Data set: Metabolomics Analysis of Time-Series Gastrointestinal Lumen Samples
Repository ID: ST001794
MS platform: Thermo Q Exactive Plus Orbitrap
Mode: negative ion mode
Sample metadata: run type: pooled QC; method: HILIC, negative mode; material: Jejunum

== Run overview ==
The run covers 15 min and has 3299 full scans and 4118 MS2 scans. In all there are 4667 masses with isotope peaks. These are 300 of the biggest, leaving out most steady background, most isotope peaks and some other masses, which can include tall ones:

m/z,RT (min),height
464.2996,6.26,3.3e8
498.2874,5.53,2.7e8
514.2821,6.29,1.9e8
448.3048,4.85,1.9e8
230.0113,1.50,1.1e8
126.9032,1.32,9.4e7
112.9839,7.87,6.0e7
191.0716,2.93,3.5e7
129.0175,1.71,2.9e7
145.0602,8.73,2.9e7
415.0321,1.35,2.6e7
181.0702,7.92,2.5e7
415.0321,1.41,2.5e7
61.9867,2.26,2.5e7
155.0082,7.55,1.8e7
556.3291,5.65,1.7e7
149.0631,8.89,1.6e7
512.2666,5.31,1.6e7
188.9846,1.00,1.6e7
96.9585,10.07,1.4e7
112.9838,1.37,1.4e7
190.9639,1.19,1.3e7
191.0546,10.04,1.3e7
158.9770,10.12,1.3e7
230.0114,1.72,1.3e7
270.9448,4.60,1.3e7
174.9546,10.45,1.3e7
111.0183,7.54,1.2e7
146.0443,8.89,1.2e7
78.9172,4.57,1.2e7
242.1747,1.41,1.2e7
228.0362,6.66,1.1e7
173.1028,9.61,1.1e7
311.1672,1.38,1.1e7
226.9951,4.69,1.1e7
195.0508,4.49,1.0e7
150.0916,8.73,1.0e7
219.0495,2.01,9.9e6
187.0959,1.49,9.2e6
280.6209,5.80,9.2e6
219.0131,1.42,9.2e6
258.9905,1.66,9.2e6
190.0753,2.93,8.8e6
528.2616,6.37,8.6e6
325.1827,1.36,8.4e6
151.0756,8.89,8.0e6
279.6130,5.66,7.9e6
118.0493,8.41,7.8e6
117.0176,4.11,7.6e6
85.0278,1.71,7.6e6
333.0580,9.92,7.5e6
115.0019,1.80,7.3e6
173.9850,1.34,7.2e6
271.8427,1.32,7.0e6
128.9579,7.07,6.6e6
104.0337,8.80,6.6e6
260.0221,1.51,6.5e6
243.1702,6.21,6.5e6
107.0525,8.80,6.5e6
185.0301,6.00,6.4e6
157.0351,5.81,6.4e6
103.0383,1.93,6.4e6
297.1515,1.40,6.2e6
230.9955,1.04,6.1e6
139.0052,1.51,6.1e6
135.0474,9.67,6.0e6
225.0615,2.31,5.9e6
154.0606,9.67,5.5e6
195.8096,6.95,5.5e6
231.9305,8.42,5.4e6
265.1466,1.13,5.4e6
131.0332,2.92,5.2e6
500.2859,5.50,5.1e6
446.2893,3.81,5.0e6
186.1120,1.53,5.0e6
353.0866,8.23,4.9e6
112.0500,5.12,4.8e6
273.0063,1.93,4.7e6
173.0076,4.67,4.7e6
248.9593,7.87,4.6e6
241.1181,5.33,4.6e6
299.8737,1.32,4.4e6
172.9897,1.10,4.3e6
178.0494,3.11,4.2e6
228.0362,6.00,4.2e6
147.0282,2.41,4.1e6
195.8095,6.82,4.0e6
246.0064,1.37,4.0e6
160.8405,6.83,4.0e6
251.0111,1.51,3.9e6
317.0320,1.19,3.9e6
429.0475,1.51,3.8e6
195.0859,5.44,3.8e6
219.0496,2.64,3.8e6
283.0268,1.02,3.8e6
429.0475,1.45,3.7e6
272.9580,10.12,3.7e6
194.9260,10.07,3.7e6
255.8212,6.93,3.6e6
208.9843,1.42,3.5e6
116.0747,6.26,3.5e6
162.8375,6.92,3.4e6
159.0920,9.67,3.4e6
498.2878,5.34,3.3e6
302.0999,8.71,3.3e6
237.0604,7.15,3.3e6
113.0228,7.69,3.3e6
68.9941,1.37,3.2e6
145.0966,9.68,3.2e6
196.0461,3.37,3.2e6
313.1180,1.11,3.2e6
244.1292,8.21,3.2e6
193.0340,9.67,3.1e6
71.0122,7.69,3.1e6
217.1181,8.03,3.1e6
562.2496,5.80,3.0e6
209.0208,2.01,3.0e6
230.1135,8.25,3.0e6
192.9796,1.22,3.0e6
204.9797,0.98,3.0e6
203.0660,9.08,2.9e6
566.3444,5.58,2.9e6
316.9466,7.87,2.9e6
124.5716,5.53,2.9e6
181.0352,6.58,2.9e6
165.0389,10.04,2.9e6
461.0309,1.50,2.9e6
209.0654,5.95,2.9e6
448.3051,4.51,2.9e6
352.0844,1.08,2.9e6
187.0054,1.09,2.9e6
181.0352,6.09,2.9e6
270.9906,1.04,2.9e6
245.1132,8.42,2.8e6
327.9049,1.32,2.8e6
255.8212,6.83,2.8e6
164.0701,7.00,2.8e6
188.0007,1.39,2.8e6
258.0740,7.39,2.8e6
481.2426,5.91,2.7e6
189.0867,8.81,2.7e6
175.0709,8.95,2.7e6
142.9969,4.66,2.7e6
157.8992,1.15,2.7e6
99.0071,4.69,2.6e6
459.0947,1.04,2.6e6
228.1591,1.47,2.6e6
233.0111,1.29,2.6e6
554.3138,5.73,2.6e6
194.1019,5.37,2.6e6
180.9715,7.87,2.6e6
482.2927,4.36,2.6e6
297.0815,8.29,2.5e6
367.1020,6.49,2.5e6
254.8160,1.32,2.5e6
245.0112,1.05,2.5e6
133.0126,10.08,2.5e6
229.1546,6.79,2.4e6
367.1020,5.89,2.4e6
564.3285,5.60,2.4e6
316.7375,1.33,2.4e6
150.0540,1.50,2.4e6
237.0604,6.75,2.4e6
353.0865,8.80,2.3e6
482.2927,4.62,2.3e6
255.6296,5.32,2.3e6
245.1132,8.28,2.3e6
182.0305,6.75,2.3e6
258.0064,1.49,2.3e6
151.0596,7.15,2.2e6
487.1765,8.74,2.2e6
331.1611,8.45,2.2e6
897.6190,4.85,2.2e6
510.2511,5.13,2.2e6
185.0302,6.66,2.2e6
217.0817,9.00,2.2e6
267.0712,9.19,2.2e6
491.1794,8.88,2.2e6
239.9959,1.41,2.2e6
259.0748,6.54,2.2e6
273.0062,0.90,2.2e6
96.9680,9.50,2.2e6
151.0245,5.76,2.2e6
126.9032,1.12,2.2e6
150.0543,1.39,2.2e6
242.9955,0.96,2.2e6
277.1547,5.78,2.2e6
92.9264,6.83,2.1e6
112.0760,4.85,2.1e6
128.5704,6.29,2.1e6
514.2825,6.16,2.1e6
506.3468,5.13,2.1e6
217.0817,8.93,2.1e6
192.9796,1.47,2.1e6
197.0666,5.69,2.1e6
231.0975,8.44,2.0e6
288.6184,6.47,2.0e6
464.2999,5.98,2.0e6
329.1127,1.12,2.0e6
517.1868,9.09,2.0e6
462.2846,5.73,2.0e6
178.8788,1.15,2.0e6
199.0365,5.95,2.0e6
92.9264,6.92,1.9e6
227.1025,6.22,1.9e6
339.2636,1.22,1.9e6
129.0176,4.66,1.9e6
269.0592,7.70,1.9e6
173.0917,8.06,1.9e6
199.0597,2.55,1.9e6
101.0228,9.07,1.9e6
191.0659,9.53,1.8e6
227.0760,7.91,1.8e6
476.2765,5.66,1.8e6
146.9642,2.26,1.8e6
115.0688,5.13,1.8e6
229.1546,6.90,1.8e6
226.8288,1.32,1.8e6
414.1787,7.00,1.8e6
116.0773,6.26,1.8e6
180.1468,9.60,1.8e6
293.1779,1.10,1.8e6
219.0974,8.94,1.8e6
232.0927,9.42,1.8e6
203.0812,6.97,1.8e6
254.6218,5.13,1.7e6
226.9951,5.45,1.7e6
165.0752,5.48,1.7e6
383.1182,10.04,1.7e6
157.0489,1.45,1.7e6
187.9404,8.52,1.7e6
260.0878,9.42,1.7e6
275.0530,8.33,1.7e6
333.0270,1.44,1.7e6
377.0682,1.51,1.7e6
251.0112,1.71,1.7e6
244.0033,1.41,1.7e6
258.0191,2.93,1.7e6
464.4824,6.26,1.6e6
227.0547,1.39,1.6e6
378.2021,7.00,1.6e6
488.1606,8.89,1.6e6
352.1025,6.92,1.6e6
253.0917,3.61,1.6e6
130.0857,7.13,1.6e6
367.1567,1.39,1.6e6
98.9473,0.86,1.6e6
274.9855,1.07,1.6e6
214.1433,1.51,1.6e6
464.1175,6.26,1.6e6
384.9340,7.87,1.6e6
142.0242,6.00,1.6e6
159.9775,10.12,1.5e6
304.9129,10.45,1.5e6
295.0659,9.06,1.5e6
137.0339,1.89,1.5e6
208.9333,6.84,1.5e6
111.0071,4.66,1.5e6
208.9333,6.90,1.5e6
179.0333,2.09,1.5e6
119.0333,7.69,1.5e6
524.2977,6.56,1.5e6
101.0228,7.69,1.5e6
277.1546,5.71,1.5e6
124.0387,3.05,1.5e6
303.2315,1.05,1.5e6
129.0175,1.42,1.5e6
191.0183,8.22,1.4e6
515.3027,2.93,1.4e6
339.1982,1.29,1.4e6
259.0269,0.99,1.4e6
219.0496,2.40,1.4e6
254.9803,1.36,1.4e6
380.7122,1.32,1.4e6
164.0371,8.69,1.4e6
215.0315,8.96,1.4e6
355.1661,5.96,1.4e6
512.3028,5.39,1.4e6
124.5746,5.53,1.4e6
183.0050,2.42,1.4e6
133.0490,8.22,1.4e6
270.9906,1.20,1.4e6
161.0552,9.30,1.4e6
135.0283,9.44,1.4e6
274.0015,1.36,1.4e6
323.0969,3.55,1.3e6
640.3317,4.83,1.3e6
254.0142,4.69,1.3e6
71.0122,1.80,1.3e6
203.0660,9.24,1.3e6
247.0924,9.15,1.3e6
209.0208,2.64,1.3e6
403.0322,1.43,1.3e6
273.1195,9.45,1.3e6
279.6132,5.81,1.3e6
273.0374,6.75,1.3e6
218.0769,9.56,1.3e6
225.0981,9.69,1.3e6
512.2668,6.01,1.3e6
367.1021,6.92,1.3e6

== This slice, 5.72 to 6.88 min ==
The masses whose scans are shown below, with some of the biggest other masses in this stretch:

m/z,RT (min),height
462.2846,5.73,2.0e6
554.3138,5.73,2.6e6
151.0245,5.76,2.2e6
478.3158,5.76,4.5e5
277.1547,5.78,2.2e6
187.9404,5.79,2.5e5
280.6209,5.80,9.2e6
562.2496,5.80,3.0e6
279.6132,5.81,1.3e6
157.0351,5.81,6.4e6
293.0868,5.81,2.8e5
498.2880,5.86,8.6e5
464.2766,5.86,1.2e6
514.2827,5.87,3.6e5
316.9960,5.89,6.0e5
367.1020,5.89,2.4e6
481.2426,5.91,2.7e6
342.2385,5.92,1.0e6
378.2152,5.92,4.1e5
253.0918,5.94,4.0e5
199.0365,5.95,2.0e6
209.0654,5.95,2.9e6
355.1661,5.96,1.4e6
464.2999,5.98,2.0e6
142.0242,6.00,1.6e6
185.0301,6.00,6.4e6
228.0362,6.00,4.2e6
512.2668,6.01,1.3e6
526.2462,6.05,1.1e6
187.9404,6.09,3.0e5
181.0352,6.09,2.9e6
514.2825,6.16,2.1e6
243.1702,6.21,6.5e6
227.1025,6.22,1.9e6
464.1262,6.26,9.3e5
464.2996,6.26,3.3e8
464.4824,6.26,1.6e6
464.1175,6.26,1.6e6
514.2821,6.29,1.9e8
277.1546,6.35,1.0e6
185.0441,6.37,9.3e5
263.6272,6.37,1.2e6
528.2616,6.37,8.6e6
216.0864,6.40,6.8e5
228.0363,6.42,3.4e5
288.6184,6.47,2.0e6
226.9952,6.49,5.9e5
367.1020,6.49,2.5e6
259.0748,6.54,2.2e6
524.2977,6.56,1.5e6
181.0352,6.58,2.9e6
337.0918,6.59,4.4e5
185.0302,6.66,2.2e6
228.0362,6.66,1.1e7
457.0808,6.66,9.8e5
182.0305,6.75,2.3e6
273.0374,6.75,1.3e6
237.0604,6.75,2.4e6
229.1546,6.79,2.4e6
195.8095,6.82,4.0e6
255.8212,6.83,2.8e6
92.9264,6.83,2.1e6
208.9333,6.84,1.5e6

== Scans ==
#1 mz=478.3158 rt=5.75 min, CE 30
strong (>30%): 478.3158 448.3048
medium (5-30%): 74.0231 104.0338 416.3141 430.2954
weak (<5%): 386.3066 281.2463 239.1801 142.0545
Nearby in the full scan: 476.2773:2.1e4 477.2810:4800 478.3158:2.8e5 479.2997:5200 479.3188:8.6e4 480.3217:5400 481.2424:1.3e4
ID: Assigned ions: 448.3048 C26H42NO5-, 104.0338 C3H6NO3-, 74.0231 C2H4NO2-. C27H44NO6-; most likely C27H45NO6 as [M-H]-. No structure assigned. Class: Steroids and steroid derivatives.

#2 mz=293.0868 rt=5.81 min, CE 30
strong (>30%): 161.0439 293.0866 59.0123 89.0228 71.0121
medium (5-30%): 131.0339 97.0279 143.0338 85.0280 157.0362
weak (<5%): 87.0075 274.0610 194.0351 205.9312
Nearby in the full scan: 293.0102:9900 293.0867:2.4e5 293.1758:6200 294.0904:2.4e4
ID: Peaks explained: 161.0439 C6H9O5-, 59.0123 C2H3O2-. The ion is C11H17O9-.

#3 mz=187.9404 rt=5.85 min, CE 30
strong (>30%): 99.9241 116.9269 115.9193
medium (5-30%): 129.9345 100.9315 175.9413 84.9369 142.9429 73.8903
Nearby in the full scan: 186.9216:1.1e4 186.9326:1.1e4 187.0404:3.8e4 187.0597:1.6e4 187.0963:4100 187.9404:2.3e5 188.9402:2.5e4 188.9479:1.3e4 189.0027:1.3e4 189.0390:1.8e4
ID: Likely inorganic or metal-containing ion.

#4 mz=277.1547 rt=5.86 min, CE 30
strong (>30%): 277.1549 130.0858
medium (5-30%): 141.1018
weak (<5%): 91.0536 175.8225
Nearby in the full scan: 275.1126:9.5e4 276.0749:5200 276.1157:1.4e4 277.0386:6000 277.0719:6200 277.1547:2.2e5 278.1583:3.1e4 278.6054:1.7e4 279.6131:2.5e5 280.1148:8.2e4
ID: Assigned product ions: 141.1018 C7H13N2O-, 130.0858 C6H12NO2-. Tentatively H-Phe-Leu-OH, CC(C)CC(NC(=O)C(N)Cc1ccccc1)C(=O)O or a related isomer (C15H22N2O3, [M-H]-). Class: Carboxylic acids and derivatives.
Ranked candidates for C15H22N2O3 [M-H]-:
  H-Phe-Leu-OH, CC(C)CC(NC(=O)C(N)Cc1ccccc1)C(=O)O: 0.18
  Phenylalanylisoleucine, CCC(C)C(NC(=O)C(N)Cc1ccccc1)C(=O)O: 0.12
  something else: 0.70

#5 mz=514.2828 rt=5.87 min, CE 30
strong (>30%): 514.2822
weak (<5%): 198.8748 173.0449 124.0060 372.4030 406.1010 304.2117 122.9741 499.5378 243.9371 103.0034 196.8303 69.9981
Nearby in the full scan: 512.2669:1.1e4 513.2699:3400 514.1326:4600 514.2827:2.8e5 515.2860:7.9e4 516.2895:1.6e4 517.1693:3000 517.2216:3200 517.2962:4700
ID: Best ion formula, uncertain: C26H44NO7S-. A better scan would help confirm this.

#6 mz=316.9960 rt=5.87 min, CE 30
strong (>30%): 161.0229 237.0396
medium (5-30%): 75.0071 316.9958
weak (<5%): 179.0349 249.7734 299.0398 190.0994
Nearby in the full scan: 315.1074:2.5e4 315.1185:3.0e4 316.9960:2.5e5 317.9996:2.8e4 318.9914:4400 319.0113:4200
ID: Assigned ions: 237.0396 C11H9O6-, 161.0229 C9H5O3-, 75.0071 C2H3O3-. C11H9O9S-; most likely C11H10O9S as [M-H]-. No structure assigned.
Ranked candidates for C11H10O9S [M-H]-:
  O=C(O)COC(=O)C=Cc1ccc(O)c(OS(=O)(=O)O)c1 (in silico): 0.06
  O=C(O)COC(=O)C=Cc1ccc(OS(=O)(=O)O)c(O)c1 (in silico): 0.05
  something else: 0.89

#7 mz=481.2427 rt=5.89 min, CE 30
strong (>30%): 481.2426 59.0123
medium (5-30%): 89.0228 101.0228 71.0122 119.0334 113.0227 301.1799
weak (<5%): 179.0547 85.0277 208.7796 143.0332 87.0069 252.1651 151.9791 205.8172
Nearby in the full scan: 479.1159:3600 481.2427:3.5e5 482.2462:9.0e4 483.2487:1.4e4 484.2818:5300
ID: Assigned product ions: 101.0228 C4H5O3-, 89.0228 C3H5O3-, 71.0122 C3H3O2-, 59.0123 C2H3O2-. C25H37O9-; most likely C25H38O9 as [M-H]-. No structure assigned.
Ranked candidates for C25H38O9 [M-H]-:
  2-Glucopyranosylatractyligenin, C=C1C2CCC3C4(C)CC(OC5OC(CO)C(O)C(O)C5O)CC(C(=O)O)C4CCC3(C2)C1O: 0.17
  Fraxinuacidoside, CC1=CC(C2=C(C)CCC(OC3OC(CO)C(O)C(O)C3O)C2(C)C)C(C=C(C)C(=O)O)OC1: 0.11
  something else: 0.72

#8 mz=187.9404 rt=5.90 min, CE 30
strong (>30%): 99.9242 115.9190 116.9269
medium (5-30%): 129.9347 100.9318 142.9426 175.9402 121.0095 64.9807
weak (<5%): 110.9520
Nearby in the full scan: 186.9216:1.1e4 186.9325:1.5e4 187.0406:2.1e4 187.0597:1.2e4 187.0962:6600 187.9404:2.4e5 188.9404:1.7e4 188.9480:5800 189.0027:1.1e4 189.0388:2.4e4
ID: Likely inorganic or metal-containing ion.

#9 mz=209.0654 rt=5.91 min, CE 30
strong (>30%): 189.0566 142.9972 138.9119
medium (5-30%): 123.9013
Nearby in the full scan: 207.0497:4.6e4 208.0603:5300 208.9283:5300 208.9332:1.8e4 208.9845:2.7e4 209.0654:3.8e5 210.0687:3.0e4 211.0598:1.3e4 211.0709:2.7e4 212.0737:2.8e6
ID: The ion is C7H13O7-. A better scan would help confirm this. Much of the strong signal is not assigned to this ion.

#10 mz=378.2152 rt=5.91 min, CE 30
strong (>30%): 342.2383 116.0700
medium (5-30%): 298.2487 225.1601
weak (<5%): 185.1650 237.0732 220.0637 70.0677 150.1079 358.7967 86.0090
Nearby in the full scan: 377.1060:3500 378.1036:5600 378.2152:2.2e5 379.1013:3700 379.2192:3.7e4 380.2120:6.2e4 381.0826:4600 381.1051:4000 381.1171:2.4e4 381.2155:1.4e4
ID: Fragment formulas: 342.2383 C17H32N3O4-, 116.0700 C5H10NO2-. C17H33ClN3O4-; most likely C17H33N3O4 as [M+Cl]-. No structure assigned.

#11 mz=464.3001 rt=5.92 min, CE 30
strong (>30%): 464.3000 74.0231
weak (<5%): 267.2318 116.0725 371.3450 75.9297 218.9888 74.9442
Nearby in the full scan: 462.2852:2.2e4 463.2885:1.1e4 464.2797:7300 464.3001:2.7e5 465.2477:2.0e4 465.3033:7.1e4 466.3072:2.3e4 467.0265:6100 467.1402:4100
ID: Fragment formulas: 267.2318 C17H31O2-, 74.0231 C2H4NO2-. C26H42NO6-; most likely C26H43NO6 as [M-H]-. No structure assigned. Class: Steroids and steroid derivatives.
Ranked candidates for C26H43NO6 [M-H]-:
  CC(CCC(=O)NCC(=O)O)C1CCC2C3CC(O)C4C(O)CCCC4(C)C3CC(O)C12C: 0.07
  CC(CCC(=O)NCC(=O)O)C1CCC2C3C(O)CC4CC(O)CCC4(C)C3CC(C)C12O: 0.05
  CC(CCC(=O)NCC(=O)O)C1CCC2C3CC(O)C4CC(O)CCC4(C)C3CC(O)C12C: 0.05
  glycohyocholic acid, CC(CCC(=O)NCC(=O)O)C1CCC2C3C(O)C(O)C4CC(O)CCC4(C)C3CCC12C: 0.04
  something else: 0.79

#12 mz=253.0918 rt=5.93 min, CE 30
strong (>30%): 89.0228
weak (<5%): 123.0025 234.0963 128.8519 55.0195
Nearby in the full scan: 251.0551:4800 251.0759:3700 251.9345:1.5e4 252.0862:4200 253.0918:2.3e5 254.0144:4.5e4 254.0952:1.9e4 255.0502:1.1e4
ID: The ion is C9H17O8-.

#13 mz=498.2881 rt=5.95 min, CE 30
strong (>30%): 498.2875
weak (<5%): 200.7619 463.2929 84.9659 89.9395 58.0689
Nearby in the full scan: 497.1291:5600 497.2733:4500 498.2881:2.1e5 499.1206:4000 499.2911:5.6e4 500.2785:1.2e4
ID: Best ion formula, uncertain: C26H44NO6S-.

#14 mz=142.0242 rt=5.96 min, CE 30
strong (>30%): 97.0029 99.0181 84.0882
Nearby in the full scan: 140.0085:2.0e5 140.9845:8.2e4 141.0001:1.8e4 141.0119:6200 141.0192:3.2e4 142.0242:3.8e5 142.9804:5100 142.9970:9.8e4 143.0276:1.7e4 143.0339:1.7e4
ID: Mass differences fit HNCO to 99.0181, CH3NO to 97.0029. Best ion formula, uncertain: C4H4N3O3-. A better scan would help confirm this.

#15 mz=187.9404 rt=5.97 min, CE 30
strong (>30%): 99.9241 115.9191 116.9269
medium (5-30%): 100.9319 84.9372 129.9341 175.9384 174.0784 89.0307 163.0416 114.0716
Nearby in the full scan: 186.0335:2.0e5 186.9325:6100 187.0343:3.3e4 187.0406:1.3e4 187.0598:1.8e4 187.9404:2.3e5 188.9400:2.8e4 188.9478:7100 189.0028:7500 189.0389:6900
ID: Likely inorganic or metal-containing ion.

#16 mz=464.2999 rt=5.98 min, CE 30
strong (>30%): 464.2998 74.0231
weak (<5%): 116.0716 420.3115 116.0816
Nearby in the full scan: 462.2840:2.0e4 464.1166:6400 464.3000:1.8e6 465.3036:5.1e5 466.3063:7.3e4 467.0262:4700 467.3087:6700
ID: C26H42NO6-; most likely C26H43NO6 as [M-H]-. No structure assigned. Class: Steroids and steroid derivatives.
Ranked candidates for C26H43NO6 [M-H]-:
  glycohyocholic acid, CC(CCC(=O)NCC(=O)O)C1CCC2C3C(O)C(O)C4CC(O)CCC4(C)C3CCC12C: 0.10
  glycocholic acid, CC(CCC(=O)NCC(=O)O)C1CCC2C3C(O)CC4CC(O)CCC4(C)C3CC(O)C12C: 0.07
  CC(CCC(=O)NCC(=O)O)C1CCC2C3(O)CCC4CC(O)CCC4(C)C3CC(O)C12C: 0.05
  CC(CCC(=O)NCC(=O)O)C1CCC2C3CC(O)C4CC(O)CCC4(C)C3CC(O)C12C: 0.03
  something else: 0.75

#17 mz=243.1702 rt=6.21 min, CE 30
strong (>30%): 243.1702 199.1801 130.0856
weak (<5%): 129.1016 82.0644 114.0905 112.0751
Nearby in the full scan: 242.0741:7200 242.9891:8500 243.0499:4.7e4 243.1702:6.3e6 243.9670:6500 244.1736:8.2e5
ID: Assigned product ions: 199.1801 C11H23N2O-, 130.0856 C6H12NO2-, 129.1016 C6H13N2O-. The ion is C12H23N2O3-. Class: Carboxylic acids and derivatives.

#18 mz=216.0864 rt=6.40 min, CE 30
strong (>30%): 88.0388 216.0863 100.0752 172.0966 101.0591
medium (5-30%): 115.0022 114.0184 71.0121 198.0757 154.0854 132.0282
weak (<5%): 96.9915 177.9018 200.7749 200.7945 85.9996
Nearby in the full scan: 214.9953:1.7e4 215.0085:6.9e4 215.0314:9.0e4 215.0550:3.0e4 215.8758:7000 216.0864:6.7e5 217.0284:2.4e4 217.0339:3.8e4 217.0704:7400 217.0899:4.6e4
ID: Assigned product ions: 100.0752 C5H10NO-, 88.0388 C3H6NO2-. The ion is C9H14NO5-. Class: Carboxylic acids and derivatives.

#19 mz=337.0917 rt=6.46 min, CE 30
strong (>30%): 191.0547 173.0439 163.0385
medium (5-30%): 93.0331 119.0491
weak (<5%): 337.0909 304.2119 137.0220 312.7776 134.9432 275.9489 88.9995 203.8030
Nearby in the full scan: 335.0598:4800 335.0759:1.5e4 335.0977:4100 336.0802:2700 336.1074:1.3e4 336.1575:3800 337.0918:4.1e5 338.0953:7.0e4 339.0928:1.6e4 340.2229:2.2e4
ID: The precursor loses C9H6O2 (a coumaroyl unit) to 191.0547. Marker ions: 191.0547 quinate, 163.0385 coumarate. Level 3: C16H18O8 | [M-H]- | 1,3,4-trihydroxy-5-[(E)-3-(4-hydroxyphenyl)prop-2-enoyl]oxycyclohexane-1-carboxylic acid or isomer | O=C(C=Cc1ccc(O)cc1)OC1CC(O)(C(=O)O)CC(O)C1O The spectrum does not separate it from 4-P-Coumaroylquinic acid (O=C(C=Cc1ccc(O)cc1)OC1C(O)CC(O)(C(=O)O)CC1O). (Organic oxygen compounds / Organooxygen compounds)

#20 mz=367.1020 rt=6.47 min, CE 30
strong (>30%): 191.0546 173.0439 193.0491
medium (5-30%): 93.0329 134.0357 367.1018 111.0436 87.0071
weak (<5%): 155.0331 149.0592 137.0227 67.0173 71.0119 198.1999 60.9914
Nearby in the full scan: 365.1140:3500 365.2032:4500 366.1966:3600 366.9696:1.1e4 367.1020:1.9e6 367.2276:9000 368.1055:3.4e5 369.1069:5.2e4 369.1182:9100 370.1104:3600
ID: Putatively 3-O-Feruloylquinic acid (C17H20O9, [M-H]-): COc1cc(C=CC(=O)OC2CC(O)(C(=O)O)CC(O)C2O)ccc1O. Class: Organooxygen compounds.

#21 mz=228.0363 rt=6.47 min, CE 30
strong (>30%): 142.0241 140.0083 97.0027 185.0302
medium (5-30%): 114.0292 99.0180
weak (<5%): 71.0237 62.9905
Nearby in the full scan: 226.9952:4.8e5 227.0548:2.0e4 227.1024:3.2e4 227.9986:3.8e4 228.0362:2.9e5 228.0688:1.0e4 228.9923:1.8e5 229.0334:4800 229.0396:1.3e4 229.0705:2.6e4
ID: Assigned ions: 142.0241 C4H4N3O3-, 140.0083 C4H2N3O3-. Best ion formula, uncertain: C6H6N5O5-.

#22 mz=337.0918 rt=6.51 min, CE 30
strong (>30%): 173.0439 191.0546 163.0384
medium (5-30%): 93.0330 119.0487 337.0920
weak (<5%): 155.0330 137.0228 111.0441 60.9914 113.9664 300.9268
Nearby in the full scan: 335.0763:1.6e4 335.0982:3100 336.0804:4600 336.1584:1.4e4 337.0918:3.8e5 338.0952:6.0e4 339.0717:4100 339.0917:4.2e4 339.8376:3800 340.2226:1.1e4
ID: Peaks explained: 191.0546 C7H11O6-, 173.0439 C7H9O5-, 163.0384 C9H7O3-. The ion is C16H17O8-. Class: Organooxygen compounds.

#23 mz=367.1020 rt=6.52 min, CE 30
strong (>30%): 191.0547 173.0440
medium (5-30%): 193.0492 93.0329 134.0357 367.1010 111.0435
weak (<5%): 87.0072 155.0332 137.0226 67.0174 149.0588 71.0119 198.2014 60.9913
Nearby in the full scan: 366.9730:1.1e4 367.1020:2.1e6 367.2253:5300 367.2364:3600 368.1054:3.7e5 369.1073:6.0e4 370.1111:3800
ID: Assigned ions: 193.0492 C10H9O4-, 191.0547 C7H11O6-, 173.0440 C7H9O5-. Neutral formula C17H20O9 ([M-H]-); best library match 3-O-Feruloylquinic acid, SMILES C(=O)(C=Cc1ccc(O)c(OC)c1)OC1CC(O)(C(=O)O)CC(O)C1O. Compound class: Organooxygen compounds.

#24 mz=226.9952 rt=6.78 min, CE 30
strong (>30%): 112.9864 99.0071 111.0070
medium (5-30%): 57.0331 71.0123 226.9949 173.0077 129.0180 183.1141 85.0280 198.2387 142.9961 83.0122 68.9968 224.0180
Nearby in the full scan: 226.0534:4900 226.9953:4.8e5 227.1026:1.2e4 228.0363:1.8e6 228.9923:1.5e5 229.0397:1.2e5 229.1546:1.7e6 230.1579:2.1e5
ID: Fragment formulas: 112.9864 C4HO4-, 111.0070 C5H3O3-, 99.0071 C4H3O3-, 57.0331 C3H5O-. C6H8ClO7-; most likely C6H9ClO7 as [M-H]-. No structure assigned.
Ranked candidates:
  O=C1OC(C(O)CO)C2(O)OC12O as [M+Cl]-: 0.08
  5-[(1S)-1,2-dihydroxyethyl]-4-hydroperoxyoxolane-2,3-dione, O=C1OC(C(O)CO)C(OO)C1=O as [M+Cl]-: 0.07
  5-[(1S)-1,2-dihydroxyethyl]-3,3-dihydroxyoxolane-2,4-dione, O=C1OC(C(O)CO)C(=O)C1(O)O as [M+Cl]-: 0.06
  O=C(O)C(O)C(O)C(Cl)C(O)C(=O)O as [M-H]- (in silico): 0.04
  something else: 0.75

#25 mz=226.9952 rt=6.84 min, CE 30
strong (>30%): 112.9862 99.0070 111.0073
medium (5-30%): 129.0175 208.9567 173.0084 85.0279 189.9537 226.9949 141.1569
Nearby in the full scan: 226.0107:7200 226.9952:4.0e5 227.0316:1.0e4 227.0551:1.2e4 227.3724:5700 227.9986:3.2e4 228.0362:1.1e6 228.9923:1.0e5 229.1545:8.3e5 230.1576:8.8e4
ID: Fragments: 173.0084 C6H5O6-, 129.0175 C5H5O4-, 112.9862 C4HO4-, 111.0073 C5H3O3-, 99.0070 C4H3O3-, 85.0279 C4H5O2-. C6H8ClO7-; most likely C6H9ClO7 as [M-H]-. No structure assigned.
Ranked candidates:
  O=C1OC(C(O)CO)C2(O)OC12O as [M+Cl]-: 0.08
  5-[(1S)-1,2-dihydroxyethyl]-4-hydroperoxyoxolane-2,3-dione, O=C1OC(C(O)CO)C(OO)C1=O as [M+Cl]-: 0.07
  5-[(1S)-1,2-dihydroxyethyl]-3,3-dihydroxyoxolane-2,4-dione, O=C1OC(C(O)CO)C(=O)C1(O)O as [M+Cl]-: 0.06
  O=C(O)C(O)C(O)C(Cl)C(O)C(=O)O as [M-H]- (in silico): 0.04
  something else: 0.75

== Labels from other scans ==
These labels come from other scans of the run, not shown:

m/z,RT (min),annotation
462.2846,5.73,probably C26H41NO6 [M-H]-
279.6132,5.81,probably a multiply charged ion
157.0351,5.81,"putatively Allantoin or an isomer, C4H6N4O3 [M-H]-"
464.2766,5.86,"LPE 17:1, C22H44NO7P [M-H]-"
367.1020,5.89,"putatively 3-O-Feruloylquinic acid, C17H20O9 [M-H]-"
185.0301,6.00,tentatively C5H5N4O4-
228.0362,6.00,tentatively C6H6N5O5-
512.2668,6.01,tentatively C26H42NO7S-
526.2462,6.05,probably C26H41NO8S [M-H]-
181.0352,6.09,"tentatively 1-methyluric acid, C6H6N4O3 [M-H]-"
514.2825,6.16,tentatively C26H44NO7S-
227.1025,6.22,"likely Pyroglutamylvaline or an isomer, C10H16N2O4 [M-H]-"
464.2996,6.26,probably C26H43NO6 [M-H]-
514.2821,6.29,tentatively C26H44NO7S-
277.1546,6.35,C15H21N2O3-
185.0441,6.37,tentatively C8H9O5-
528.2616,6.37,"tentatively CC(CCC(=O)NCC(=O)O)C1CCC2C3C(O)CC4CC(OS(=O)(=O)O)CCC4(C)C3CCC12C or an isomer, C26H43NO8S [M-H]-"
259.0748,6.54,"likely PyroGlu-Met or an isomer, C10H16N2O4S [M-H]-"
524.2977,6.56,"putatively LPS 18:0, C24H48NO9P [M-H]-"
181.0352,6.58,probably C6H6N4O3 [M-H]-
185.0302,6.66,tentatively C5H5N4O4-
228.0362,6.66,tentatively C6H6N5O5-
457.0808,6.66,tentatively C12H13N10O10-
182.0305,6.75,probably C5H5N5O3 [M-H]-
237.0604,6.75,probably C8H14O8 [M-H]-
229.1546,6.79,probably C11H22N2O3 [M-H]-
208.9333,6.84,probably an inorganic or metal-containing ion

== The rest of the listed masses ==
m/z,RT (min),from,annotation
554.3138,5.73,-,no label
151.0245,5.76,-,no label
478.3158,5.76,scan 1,probably C27H45NO6 [M-H]-
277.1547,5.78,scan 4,"tentatively H-Phe-Leu-OH or an isomer, C15H22N2O3 [M-H]-"
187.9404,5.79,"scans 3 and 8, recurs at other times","probably an inorganic or metal-containing ion (perhaps background, or a peak's tail)"
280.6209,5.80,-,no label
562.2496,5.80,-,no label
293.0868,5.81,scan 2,C11H17O9-
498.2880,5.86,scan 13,tentatively C26H44NO6S-
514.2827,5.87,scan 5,tentatively C26H44NO7S-
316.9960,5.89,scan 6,probably C11H10O9S [M-H]-
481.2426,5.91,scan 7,probably C25H38O9 [M-H]-
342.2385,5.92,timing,probably [M-H]- of the molecule that gives 378.2152 (C17H33N3O4)
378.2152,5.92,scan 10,probably C17H33N3O4 [M+Cl]-
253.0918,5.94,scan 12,C9H17O8-
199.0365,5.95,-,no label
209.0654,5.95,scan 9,probably C7H13O7- (the spectrum may be mixed)
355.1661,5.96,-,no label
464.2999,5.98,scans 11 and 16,probably C26H43NO6 [M-H]-
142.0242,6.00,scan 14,tentatively C4H4N3O3-
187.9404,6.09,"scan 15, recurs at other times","probably an inorganic or metal-containing ion (perhaps background, or a peak's tail)"
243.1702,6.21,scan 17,C12H23N2O3-
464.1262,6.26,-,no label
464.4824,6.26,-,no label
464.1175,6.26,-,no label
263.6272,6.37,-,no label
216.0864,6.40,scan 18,C9H14NO5-
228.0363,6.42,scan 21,tentatively C6H6N5O5-
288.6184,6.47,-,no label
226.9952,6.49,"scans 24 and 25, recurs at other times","probably C6H9ClO7 [M-H]- (perhaps background, or a peak's tail)"
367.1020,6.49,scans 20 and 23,"putatively 3-O-Feruloylquinic acid, C17H20O9 [M-H]-"
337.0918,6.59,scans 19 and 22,"tentatively 1,3,4-trihydroxy-5-[(E)-3-(4-hydroxyphenyl)prop-2-enoyl]oxycyclohexane-1-carboxylic acid or an isomer, C16H18O8 [M-H]-"
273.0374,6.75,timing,probably [M+Cl]- of the molecule that gives 237.0604 (C8H14O8)
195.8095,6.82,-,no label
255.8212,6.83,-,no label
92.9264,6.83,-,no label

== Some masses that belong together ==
- At 5.92 min, 2 masses probably come from one molecule, C17H33N3O4: 378.2152 [M+Cl]- and 342.2385 [M-H]-.
- At 6.75 min, 2 masses probably come from one molecule, C8H14O8: 237.0604 [M-H]- and 273.0374 [M+Cl]-.